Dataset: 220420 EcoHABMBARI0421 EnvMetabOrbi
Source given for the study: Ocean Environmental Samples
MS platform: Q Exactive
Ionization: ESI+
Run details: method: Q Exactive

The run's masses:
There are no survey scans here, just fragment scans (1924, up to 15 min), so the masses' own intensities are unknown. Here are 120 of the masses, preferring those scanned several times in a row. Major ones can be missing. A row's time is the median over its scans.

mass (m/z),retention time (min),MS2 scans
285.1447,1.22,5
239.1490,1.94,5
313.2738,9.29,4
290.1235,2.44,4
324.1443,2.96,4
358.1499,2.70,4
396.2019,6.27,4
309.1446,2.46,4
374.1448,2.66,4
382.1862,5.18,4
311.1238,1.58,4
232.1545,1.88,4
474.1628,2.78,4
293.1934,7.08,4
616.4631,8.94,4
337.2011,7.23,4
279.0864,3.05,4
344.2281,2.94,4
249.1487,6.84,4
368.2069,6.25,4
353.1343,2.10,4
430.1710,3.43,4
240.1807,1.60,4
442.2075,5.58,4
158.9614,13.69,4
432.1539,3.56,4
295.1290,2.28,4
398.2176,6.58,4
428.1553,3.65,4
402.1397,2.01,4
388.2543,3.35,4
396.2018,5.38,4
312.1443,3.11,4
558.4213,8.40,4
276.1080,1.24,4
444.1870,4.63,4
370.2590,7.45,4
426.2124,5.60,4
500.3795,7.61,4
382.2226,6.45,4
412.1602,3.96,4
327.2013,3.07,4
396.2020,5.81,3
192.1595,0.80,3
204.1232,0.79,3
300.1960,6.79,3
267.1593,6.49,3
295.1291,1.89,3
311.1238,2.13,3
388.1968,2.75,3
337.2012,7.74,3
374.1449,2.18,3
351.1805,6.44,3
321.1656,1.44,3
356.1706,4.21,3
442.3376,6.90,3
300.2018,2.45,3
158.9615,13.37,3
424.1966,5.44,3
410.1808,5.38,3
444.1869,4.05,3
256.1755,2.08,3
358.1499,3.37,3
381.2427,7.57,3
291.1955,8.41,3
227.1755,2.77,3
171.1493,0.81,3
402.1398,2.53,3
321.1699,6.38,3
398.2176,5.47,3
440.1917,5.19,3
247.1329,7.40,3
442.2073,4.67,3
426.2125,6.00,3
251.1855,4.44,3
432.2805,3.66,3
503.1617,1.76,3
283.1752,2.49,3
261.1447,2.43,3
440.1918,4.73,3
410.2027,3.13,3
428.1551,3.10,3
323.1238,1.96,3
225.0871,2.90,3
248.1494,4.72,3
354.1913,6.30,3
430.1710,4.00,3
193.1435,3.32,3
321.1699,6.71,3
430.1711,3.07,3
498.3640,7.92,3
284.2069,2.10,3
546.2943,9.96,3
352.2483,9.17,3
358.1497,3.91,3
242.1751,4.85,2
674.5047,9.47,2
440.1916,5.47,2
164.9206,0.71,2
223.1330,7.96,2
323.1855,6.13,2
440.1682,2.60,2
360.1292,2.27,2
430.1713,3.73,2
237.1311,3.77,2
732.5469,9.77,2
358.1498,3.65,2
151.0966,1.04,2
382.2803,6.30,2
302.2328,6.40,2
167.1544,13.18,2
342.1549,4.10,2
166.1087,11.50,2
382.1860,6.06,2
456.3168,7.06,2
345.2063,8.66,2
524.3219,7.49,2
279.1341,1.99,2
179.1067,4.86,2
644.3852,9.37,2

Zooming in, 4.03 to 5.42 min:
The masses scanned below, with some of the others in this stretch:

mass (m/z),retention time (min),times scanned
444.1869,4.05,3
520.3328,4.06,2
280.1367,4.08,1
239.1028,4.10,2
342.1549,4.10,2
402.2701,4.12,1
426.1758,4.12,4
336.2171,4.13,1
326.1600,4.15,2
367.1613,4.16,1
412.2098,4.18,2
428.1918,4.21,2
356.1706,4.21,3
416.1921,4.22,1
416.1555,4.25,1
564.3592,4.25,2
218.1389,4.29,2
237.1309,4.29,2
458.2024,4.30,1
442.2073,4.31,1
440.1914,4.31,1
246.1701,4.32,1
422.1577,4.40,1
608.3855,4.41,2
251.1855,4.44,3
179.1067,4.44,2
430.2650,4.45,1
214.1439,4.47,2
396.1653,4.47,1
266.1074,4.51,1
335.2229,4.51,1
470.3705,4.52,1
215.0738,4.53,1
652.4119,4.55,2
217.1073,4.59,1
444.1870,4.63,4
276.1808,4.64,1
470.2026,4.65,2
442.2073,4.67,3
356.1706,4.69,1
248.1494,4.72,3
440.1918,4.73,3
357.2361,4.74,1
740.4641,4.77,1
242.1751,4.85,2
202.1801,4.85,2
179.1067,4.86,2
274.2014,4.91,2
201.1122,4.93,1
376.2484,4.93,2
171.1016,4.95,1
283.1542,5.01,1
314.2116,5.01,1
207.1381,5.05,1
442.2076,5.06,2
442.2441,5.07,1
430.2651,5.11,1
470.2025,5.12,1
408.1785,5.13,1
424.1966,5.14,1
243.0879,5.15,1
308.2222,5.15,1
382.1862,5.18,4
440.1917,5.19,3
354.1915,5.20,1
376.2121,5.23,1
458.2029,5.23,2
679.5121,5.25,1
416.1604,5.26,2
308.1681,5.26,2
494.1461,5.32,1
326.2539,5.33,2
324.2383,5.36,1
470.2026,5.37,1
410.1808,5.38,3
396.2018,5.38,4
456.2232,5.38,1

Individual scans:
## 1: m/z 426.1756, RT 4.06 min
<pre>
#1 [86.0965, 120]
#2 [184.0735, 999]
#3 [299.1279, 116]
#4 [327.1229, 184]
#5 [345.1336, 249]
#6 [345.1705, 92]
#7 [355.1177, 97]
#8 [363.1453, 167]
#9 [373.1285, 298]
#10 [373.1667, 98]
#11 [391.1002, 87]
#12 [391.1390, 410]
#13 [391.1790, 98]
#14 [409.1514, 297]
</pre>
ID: Ranked ion formulas (unconfirmed): C20H28NO9+, score 0.67. Under C20H28NO9+: fragment formulas: 391.1390 C20H23O8+, 373.1285 C20H21O7+, 355.1177 C20H19O6+, 345.1336 C19H21O6+, 327.1229 C19H19O5+, 299.1279 C18H19O4+. Precursor loses H2O + NH3 to 391.1390.

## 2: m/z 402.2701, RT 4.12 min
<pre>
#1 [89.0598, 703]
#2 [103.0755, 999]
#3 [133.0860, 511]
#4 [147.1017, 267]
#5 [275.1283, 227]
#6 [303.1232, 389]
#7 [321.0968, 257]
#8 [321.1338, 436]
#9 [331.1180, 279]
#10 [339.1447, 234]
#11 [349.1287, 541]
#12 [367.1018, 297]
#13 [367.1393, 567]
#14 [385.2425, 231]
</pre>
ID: Tentatively COCCOCCOCCOCCOCCOCCOCCOCCO or a related isomer (C17H36O9, [M+NH4]+). Much of the strong signal is not assigned to this ion.

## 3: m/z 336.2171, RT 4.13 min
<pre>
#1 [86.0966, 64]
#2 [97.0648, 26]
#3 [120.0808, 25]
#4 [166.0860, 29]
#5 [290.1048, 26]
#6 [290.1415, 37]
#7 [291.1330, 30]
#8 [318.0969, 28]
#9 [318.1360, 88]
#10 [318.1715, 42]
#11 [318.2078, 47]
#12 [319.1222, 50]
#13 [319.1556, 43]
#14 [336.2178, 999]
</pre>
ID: Ion formula probably C19H30NO4+.

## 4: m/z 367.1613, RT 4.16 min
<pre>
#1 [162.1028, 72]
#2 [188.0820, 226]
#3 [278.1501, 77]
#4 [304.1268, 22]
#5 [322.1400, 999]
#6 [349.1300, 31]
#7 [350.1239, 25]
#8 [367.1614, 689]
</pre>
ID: Ion formula probably C16H23N4O6+. Confidence 0.76.
Peak formulas, by exact mass:
  162.1028 = C9H12N3+
  188.0820 = C10H10N3O+
  278.1501 = C14H20N3O3+ (C2H3NO3 lost)
  322.1400 = C15H20N3O5+ (CH3NO lost)
  367.1614 = C16H23N4O6+ precursor

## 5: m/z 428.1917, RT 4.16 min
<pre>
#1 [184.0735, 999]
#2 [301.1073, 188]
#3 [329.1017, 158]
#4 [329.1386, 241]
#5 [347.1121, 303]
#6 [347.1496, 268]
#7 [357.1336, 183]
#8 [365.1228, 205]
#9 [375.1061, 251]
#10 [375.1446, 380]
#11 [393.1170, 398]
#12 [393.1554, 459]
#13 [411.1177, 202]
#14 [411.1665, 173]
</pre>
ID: Precursor loses NH3 to 411.1665, H2O + NH3 to 393.1554.

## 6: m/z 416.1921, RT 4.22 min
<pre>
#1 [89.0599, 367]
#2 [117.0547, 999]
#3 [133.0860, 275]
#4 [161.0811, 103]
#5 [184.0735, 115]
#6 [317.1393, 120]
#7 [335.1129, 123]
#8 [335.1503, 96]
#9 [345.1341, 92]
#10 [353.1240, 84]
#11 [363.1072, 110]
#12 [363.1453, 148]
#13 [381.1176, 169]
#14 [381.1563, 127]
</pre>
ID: Ion formula probably C19H30NO9+. Confidence 0.56.
Chance of each structure for C19H26O9 [M+NH4]+:
  COC(=O)COCCOCCOCCOCCOC(=O)C(=O)c1ccccc1 (0.30)
  none of these (0.70)
Peak formulas, by exact mass:
  89.0599 = C4H9O2+
  117.0547 = C5H9O3+
  133.0860 = C6H13O3+
  161.0811 = C7H13O4+
  317.1393 = C18H21O5+
  335.1129 = C17H19O7+
  345.1341 = C19H21O6+
  353.1240 = C17H21O8+

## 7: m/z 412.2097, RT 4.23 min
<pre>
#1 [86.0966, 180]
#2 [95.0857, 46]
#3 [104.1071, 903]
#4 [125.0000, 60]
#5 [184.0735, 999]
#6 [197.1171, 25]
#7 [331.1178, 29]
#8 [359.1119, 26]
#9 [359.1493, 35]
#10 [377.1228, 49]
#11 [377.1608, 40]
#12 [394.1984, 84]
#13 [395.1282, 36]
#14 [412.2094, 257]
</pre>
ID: A weak lead: LPC 9:1;O, C17H34NO8P, [M+H]+. Confidence 0.84.
Peak formulas, by exact mass:
  86.0966 = C5H12N+
  95.0857 = C7H11+
  104.1071 = C5H14NO+
  125.0000 = C2H6O4P+
  184.0735 = C5H15NO4P+
  394.1984 = C17H33NO7P+ (H2O lost)
  412.2094 = C17H35NO8P+ precursor

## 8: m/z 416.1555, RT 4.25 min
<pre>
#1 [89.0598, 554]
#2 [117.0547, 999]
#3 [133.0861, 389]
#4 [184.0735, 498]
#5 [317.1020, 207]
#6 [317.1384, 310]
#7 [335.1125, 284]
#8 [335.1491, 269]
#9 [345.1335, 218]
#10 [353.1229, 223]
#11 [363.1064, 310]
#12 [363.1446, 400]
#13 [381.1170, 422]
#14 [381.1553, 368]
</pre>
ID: Ranked ion formulas (unconfirmed): C18H26NO10+, score 0.25. Fragments with one fitting formula: 133.0861 C6H13O3+, 117.0547 C5H9O3+, 89.0598 C4H9O2+. Possible markers: 133.0861 (polyethylene glycol unit), 89.0598 (polyethylene glycol unit).

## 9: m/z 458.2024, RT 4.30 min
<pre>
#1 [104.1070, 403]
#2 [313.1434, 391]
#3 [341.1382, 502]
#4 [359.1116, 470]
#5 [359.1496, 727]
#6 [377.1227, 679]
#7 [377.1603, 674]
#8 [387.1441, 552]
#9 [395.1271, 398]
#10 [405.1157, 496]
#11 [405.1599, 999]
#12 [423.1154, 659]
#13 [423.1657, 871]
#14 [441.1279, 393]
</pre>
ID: Precursor loses H2O + NH3 to 423.1657. Fragments with one fitting formula: 104.1070 C5H14NO+. Possible markers: 104.1070 (choline).

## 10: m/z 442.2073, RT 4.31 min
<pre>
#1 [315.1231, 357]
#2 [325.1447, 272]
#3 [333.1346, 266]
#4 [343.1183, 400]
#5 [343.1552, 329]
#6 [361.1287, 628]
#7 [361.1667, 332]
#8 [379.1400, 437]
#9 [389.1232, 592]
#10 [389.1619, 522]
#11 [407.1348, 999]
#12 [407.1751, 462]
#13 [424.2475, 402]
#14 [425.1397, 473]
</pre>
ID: Ion formula probably C21H32NO9+. The call may need more than this one scan.

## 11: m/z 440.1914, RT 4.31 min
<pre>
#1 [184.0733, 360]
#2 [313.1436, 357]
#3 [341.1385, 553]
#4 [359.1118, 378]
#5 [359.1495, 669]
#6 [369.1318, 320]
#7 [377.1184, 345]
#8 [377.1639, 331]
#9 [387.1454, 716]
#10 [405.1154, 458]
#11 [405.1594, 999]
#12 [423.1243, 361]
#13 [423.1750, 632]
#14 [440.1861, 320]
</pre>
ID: Not annotated.

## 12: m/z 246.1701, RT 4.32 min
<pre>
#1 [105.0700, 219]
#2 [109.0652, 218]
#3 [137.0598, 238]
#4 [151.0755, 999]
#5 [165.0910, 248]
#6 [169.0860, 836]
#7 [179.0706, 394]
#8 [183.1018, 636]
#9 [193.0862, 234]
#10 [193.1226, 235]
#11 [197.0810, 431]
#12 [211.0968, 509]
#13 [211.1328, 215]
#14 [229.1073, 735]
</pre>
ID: C12H24NO4+; most likely C12H20O4 as [M+NH4]+. No structure assigned. Confidence 0.81.
Peak formulas, by exact mass:
  105.0700 = C8H9+
  109.0652 = C7H9O+
  151.0755 = C9H11O2+
  165.0910 = C10H13O2+
  169.0860 = C9H13O3+
  183.1018 = C10H15O3+
  193.1226 = C12H17O2+ (2 H2O + NH3 lost)
  211.1328 = C12H19O3+ (H2O + NH3 lost)

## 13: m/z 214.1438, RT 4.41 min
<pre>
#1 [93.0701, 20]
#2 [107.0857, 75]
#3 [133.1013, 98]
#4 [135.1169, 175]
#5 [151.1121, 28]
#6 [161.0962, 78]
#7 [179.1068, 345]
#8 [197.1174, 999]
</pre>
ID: [M+NH4]+ of C11H16O3, probably Loliolide, CC1(C)CC(O)CC2(C)OC(=O)C=C12. Confidence 0.77.
Chance of each structure for C11H16O3 [M+NH4]+:
  Loliolide, CC1(C)CC(O)CC2(C)OC(=O)C=C12 (0.77)
  8-hydroxy-5,5-dimethyl-4-oxatricyclo[5.2.1.02,6]decan-3-one, CC1(C)OC(=O)C2C3CC(O)C(C3)C21 (0.07)
  none of these (0.16)
Peak formulas, by exact mass:
  107.0857 = C8H11+
  133.1013 = C10H13+
  135.1169 = C10H15+ (CH5NO3 lost)
  161.0962 = C11H13O+ (2 H2O + NH3 lost)
  179.1068 = C11H15O2+ (H2O + NH3 lost)
  197.1174 = C11H17O3+ (NH3 lost)

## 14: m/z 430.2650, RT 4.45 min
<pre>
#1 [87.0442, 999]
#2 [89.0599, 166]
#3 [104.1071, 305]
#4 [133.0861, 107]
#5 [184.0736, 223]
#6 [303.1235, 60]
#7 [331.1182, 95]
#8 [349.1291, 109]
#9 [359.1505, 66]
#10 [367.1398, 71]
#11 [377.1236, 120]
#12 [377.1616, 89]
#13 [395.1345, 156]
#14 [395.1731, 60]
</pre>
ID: The ion is C18H40NO10+. A better scan would help confirm this. Confidence 0.97.
Peak formulas, by exact mass:
  87.0442 = C4H7O2+
  89.0599 = C4H9O2+
  133.0861 = C6H13O3+

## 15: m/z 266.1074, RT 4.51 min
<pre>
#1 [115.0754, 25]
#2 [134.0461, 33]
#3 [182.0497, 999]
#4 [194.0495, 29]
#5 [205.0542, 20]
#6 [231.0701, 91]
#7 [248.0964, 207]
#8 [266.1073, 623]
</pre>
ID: [M+H]+ of C11H15N5OS, probably CSc1nc(NCC=C(C)CO)c2[nH]cnc2n1. Confidence 0.80. Likely class: Imidazopyrimidines.
Chance of each structure for C11H15N5OS [M+H]+:
  CSc1nc(NCC=C(C)CO)c2[nH]cnc2n1 (0.80)
  none of these (0.20)
Peak formulas, by exact mass:
  182.0497 = C6H8N5S+ (C5H8O lost)
  231.0701 = C11H11N4S+ (H2O + NH3 lost)
  248.0964 = C11H14N5S+ (H2O lost)
  266.1073 = C11H16N5OS+ precursor

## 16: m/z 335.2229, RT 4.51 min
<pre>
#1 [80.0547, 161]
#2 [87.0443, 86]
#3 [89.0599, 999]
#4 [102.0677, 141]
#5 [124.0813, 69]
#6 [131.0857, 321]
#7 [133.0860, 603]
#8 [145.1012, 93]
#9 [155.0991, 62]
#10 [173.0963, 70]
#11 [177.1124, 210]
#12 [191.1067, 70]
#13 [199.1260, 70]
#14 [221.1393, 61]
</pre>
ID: C20H31O4+; most likely C20H30O4 as [M+H]+. No structure assigned. Confidence 0.74.
Chance of each structure for C20H30O4 [M+H]+:
  Prostaglandin J2, CCCCCC(O)C=CC1C(=O)C=CC1CC=CCCCC(=O)O (0.27)
  none of these (0.73)
Peak formulas, by exact mass:
  87.0443 = C4H7O2+
  131.0857 = C10H11+
  145.1012 = C11H13+
  173.0963 = C12H13O+
  191.1067 = C12H15O2+

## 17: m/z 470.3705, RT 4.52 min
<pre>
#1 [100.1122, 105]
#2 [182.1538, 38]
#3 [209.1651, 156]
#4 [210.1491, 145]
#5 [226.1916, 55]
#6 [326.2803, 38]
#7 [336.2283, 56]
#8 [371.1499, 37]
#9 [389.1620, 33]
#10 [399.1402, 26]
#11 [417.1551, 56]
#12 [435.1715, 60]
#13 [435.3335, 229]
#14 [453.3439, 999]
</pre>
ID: Tentatively O=C1CCCCC(=O)NCCCCCCNC(=O)CCCCC(=O)NCCCCCCN1 (C24H44N4O4, [M+NH4]+). Confidence 0.66. Likely class: Lactams.
Chance of each structure for C24H44N4O4 [M+NH4]+:
  O=C1CCCCC(=O)NCCCCCCNC(=O)CCCCC(=O)NCCCCCCN1 (0.66)
  none of these (0.34)
Peak formulas, by exact mass:
  100.1122 = C6H14N+
  209.1651 = C12H21N2O+
  210.1491 = C12H20NO2+
  226.1916 = C12H24N3O+
  435.3335 = C24H43N4O3+ (H2O + NH3 lost)
  453.3439 = C24H45N4O4+ (NH3 lost)

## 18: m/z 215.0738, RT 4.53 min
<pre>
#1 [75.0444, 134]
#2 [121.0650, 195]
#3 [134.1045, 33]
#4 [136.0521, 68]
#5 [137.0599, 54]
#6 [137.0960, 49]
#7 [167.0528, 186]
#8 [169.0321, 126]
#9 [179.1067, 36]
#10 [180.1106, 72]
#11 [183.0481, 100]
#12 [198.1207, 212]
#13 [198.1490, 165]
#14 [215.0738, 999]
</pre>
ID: C10H15O3S+; most likely C10H14O3S as [M+H]+. No structure assigned. Confidence 0.91.
Chance of each structure for C10H14O3S [M+H]+:
  COC(OC)c1ccc(S(C)=O)cc1 (in silico) (0.14)
  none of these (0.86)
Peak formulas, by exact mass:
  75.0444 = C3H7O2+
  121.0650 = C8H9O+ (C2H6O2S lost)
  136.0521 = C8H8O2+•
  137.0599 = C8H9O2+ (C2H6OS lost)
  137.0960 = C9H13O+ (CH2O2S lost)
  167.0528 = C9H11OS+ (CH4O2 lost)
  169.0321 = C8H9O2S+ (C2H6O lost)
  183.0481 = C9H11O2S+ (CH4O lost)
  215.0738 = C10H15O3S+ precursor

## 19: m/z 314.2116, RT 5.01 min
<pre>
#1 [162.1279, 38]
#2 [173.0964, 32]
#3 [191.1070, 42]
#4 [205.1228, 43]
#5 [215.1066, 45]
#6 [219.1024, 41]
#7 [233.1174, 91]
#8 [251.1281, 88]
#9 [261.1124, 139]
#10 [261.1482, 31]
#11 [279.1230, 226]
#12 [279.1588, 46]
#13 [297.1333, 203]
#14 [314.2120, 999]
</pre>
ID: Fragments with one fitting formula: 162.1279 C11H16N+.

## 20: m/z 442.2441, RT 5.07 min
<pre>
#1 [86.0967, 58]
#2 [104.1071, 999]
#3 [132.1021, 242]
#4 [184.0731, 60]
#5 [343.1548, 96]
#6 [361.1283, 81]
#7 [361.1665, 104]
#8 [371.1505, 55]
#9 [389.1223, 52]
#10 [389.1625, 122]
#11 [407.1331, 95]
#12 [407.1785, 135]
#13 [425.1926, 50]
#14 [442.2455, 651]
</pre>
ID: Ion formula probably C22H36NO8+. The call may need more than this one scan. Confidence 0.66.
Peak formulas, by exact mass:
  343.1548 = C20H23O5+
  442.2455 = C22H36NO8+ precursor

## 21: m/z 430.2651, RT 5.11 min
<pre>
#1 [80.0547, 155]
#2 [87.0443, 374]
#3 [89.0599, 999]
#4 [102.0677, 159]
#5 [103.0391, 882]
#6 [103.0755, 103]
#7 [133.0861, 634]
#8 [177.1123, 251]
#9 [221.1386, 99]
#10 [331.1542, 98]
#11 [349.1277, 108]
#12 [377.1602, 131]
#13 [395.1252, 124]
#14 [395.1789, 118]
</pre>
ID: C18H40NO10+; most likely C18H36O10 as [M+NH4]+. No structure assigned. Confidence 0.81.
Chance of each structure for C18H36O10 [M+NH4]+:
  CCOC(=O)COCCOCCOCCOCCOCCOCCOCCO (0.06)
  COC(=O)CCOCCOCCOCCOCCOCCOCCOCCO (0.06)
  none of these (0.88)
Peak formulas, by exact mass:
  87.0443 = C4H7O2+
  89.0599 = C4H9O2+
  103.0391 = C4H7O3+
  103.0755 = C5H11O2+
  133.0861 = C6H13O3+
  177.1123 = C8H17O4+
  221.1386 = C10H21O5+

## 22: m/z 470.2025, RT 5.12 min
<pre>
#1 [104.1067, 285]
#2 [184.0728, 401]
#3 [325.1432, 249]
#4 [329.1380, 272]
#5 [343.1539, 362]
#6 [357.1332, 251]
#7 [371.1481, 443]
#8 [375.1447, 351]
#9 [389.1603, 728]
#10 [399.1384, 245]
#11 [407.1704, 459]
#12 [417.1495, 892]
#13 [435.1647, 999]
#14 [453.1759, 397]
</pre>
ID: Precursor loses NH3 to 453.1759, H2O + NH3 to 435.1647. Fragments with one fitting formula: 104.1067 C5H14NO+. Possible markers: 104.1067 (choline).

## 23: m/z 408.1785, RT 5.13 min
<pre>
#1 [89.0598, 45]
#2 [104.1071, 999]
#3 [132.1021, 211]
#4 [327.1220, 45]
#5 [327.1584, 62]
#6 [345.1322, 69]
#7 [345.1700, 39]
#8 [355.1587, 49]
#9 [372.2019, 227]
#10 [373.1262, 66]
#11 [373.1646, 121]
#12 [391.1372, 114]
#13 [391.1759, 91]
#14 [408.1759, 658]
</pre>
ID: Precursor loses HCl to 372.2019. Fragments with one fitting formula: 132.1021 C6H14NO2+, 104.1071 C5H14NO+. Possible markers: 104.1071 (choline).

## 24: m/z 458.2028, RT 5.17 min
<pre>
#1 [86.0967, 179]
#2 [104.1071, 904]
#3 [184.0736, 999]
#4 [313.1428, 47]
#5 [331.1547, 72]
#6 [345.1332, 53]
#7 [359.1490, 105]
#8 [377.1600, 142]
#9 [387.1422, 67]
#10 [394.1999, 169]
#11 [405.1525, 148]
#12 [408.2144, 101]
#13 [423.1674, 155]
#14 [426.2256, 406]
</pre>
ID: Fragments with one fitting formula: 104.1071 C5H14NO+, 86.0967 C5H12N+. Possible markers: 104.1071 (choline).

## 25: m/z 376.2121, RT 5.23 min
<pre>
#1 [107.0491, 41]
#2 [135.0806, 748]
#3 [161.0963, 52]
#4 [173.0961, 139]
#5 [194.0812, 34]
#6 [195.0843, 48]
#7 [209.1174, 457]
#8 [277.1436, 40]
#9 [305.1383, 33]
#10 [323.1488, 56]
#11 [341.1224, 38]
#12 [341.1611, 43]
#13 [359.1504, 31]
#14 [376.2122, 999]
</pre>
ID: [M+NH4]+ of C21H26O5; probably Bisphenol A (2,3-dihydroxypropyl) glycidyl ether, CC(C)(c1ccc(OCC(O)CO)cc1)c1ccc(OCC2CO2)cc1 or a near isomer. Confidence 0.76. Likely class: Benzene and substituted derivatives.
Chance of each structure:
  Bisphenol A (2,3-dihydroxypropyl) glycidyl ether, CC(C)(c1ccc(OCC(O)CO)cc1)c1ccc(OCC2CO2)cc1 as [M+NH4]+ (0.22)
  CC(C)(c1ccc(OCC(O)CN)cc1)c1ccc(OCC(O)CO)cc1 as [M+H]+ (0.09)
  none of these (0.69)
Peak formulas, by exact mass:
  107.0491 = C7H7O+
  135.0806 = C9H11O+
  161.0963 = C11H13O+
  173.0961 = C12H13O+
  194.0812 = C10H12NO3+
  209.1174 = C12H17O3+
  277.1436 = C16H21O4+ (C5H9NO lost)
  305.1383 = C17H21O5+ (C4H9N lost)
  376.2122 = C21H30NO5+ precursor

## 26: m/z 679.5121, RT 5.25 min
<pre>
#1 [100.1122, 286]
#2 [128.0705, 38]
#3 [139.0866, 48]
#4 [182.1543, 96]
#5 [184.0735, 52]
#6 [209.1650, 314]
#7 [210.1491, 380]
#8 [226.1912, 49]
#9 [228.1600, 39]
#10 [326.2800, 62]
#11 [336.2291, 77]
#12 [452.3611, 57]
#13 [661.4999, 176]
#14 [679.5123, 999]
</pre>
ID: Tentatively O=C1CCCCC(=O)NCCCCCCNC(=O)CCCCC(=O)NCCCCCCNC(=O)CCCCC(=O)NCCCCCCN1 or a related isomer (C36H66N6O6, [M+H]+). Confidence 0.51. Likely class: Lactams.
Chance of each structure for C36H66N6O6 [M+H]+:
  O=C1CCCCC(=O)NCCCCCCNC(=O)CCCCC(=O)NCCCCCCNC(=O)CCCCC(=O)NCCCCCCN1 (0.35)
  none of these (0.65)
Peak formulas, by exact mass:
  100.1122 = C6H14N+
  128.0705 = C6H10NO2+
  139.0866 = C7H11N2O+
  182.1543 = C11H20NO+
  209.1650 = C12H21N2O+
  210.1491 = C12H20NO2+
  226.1912 = C12H24N3O+
  228.1600 = C12H22NO3+
  326.2800 = C18H36N3O2+
  336.2291 = C18H30N3O3+
  661.4999 = C36H65N6O5+ (H2O lost)
  679.5123 = C36H67N6O6+ precursor

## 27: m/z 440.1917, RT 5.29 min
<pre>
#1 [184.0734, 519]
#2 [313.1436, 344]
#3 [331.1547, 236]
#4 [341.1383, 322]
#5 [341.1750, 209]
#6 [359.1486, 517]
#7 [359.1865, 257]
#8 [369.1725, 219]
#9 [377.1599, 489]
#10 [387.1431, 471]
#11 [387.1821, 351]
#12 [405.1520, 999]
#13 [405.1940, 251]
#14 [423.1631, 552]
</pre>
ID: Not annotated.

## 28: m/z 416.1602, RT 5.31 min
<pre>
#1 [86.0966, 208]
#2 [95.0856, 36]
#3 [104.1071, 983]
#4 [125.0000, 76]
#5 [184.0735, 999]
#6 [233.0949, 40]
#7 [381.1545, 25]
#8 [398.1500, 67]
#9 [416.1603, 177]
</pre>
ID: Ranked ion formulas (unconfirmed): C20H28NNaO5P+, score 0.10; C15H32NO8P2+, score 0.09. Fragments with one fitting formula: 104.1071 C5H14NO+, 86.0966 C5H12N+. Possible markers: 104.1071 (choline).

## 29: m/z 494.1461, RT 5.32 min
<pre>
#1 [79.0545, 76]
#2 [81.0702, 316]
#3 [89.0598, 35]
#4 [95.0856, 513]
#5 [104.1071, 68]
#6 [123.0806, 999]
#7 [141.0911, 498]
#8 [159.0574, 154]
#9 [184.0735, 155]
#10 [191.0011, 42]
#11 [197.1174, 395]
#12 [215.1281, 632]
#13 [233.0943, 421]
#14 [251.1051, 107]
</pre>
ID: Fragments with one fitting formula: 141.0911 C8H13O2+, 123.0806 C8H11O+, 104.1071 C5H14NO+, 95.0856 C7H11+, 81.0702 C6H9+, 79.0545 C6H7+.

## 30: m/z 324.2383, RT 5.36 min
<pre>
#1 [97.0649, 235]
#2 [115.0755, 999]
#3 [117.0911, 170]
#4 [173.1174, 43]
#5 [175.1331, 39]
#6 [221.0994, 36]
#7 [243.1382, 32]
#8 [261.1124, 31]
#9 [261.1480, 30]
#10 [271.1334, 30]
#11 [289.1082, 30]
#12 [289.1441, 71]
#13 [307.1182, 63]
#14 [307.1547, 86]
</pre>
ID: C15H34NO6+; most likely C15H30O6 as [M+NH4]+. No structure assigned. A better scan would help confirm this. Confidence 0.89.
Peak formulas, by exact mass:
  97.0649 = C6H9O+
  115.0755 = C6H11O2+
  117.0911 = C6H13O2+
  173.1174 = C9H17O3+

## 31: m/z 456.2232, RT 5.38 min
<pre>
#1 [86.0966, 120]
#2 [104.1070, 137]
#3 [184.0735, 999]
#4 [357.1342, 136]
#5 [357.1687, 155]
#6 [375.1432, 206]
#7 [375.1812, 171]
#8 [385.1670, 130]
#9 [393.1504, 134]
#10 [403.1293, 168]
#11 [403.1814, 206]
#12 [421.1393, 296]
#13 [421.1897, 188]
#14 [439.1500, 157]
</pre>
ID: Ranked ion formulas (unconfirmed): C22H34NO9+, score 0.37. Fragments with one fitting formula: 104.1070 C5H14NO+, 86.0966 C5H12N+.

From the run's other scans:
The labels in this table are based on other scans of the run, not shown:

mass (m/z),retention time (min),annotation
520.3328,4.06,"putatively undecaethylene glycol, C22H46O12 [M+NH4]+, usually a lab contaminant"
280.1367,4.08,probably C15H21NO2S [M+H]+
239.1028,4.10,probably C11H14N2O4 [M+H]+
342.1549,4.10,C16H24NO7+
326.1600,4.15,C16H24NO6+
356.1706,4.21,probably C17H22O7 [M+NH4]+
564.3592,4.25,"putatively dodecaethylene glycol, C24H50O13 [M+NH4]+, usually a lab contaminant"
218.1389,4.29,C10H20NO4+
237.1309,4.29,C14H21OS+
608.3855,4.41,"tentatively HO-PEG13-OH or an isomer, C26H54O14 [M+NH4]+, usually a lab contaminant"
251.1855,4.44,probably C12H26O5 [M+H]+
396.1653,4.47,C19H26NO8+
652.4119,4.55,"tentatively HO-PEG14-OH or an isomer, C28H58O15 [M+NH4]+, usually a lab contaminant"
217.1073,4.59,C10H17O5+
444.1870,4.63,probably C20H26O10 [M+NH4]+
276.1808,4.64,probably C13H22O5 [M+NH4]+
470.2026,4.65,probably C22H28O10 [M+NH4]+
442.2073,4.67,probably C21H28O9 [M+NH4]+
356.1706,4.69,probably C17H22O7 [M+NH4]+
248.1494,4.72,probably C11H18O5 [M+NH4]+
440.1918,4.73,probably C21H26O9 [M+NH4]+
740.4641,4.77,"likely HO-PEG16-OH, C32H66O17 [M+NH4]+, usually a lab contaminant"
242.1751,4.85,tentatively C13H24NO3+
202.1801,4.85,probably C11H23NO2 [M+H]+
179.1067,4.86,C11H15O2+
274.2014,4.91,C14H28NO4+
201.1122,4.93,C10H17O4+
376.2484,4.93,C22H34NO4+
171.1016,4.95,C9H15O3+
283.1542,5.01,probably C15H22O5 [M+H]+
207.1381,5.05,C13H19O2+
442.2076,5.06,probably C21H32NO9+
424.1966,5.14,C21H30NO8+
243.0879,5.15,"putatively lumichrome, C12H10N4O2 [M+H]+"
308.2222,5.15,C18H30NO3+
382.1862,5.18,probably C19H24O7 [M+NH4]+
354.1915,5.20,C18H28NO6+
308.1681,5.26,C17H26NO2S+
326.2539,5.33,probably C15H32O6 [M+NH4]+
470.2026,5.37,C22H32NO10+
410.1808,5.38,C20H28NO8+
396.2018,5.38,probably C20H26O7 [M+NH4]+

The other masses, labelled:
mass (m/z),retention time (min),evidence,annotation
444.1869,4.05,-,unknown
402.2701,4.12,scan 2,"tentatively COCCOCCOCCOCCOCCOCCOCCOCCO or an isomer, C17H36O9 [M+NH4]+ (the spectrum may be mixed), usually a lab contaminant"
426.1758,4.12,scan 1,unknown
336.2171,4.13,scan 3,tentatively C19H30NO4+
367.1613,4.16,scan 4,tentatively C16H23N4O6+
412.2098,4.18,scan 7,"tentatively LPC 9:1;O, C17H34NO8P [M+H]+"
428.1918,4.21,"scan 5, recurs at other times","unknown (perhaps background, or a peak's tail)"
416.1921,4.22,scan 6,tentatively C19H30NO9+
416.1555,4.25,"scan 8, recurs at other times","unknown (perhaps background, or a peak's tail)"
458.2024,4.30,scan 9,unknown
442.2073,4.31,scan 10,tentatively C21H32NO9+
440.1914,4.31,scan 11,unknown
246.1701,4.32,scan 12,probably C12H20O4 [M+NH4]+
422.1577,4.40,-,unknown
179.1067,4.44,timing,probably [M+H-H2O]+ of the molecule that gives 214.1439 (likely Loliolide)
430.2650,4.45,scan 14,probably C18H40NO10+
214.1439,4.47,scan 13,"likely Loliolide, C11H16O3 [M+NH4]+"
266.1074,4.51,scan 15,"likely CSc1nc(NCC=C(C)CO)c2[nH]cnc2n1, C11H15N5OS [M+H]+"
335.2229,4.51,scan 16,probably C20H30O4 [M+H]+
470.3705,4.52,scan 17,"tentatively O=C1CCCCC(=O)NCCCCCCNC(=O)CCCCC(=O)NCCCCCCN1, C24H44N4O4 [M+NH4]+, usually a lab contaminant"
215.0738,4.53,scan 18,probably C10H14O3S [M+H]+
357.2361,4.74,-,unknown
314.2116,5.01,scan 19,unknown
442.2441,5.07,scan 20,tentatively C22H36NO8+
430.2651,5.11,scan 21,probably C18H36O10 [M+NH4]+
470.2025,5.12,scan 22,unknown
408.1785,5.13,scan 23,unknown
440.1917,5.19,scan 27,unknown
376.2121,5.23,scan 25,"likely Bisphenol A (2,3-dihydroxypropyl) glycidyl ether or an isomer, C21H26O5 [M+NH4]+, usually a lab contaminant"
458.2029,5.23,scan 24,unknown
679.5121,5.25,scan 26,"tentatively O=C1CCCCC(=O)NCCCCCCNC(=O)CCCCC(=O)NCCCCCCNC(=O)CCCCC(=O)NCCCCCCN1 or an isomer, C36H66N6O6 [M+H]+, usually a lab contaminant"
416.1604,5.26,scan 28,unknown
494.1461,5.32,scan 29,unknown
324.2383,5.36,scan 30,probably C15H30O6 [M+NH4]+
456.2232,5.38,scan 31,unknown

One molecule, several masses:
- At 4.47 min, 2 masses probably come from one molecule, likely Loliolide (C11H16O3): 214.1439 [M+NH4]+ and 179.1067 [M+H-H2O]+.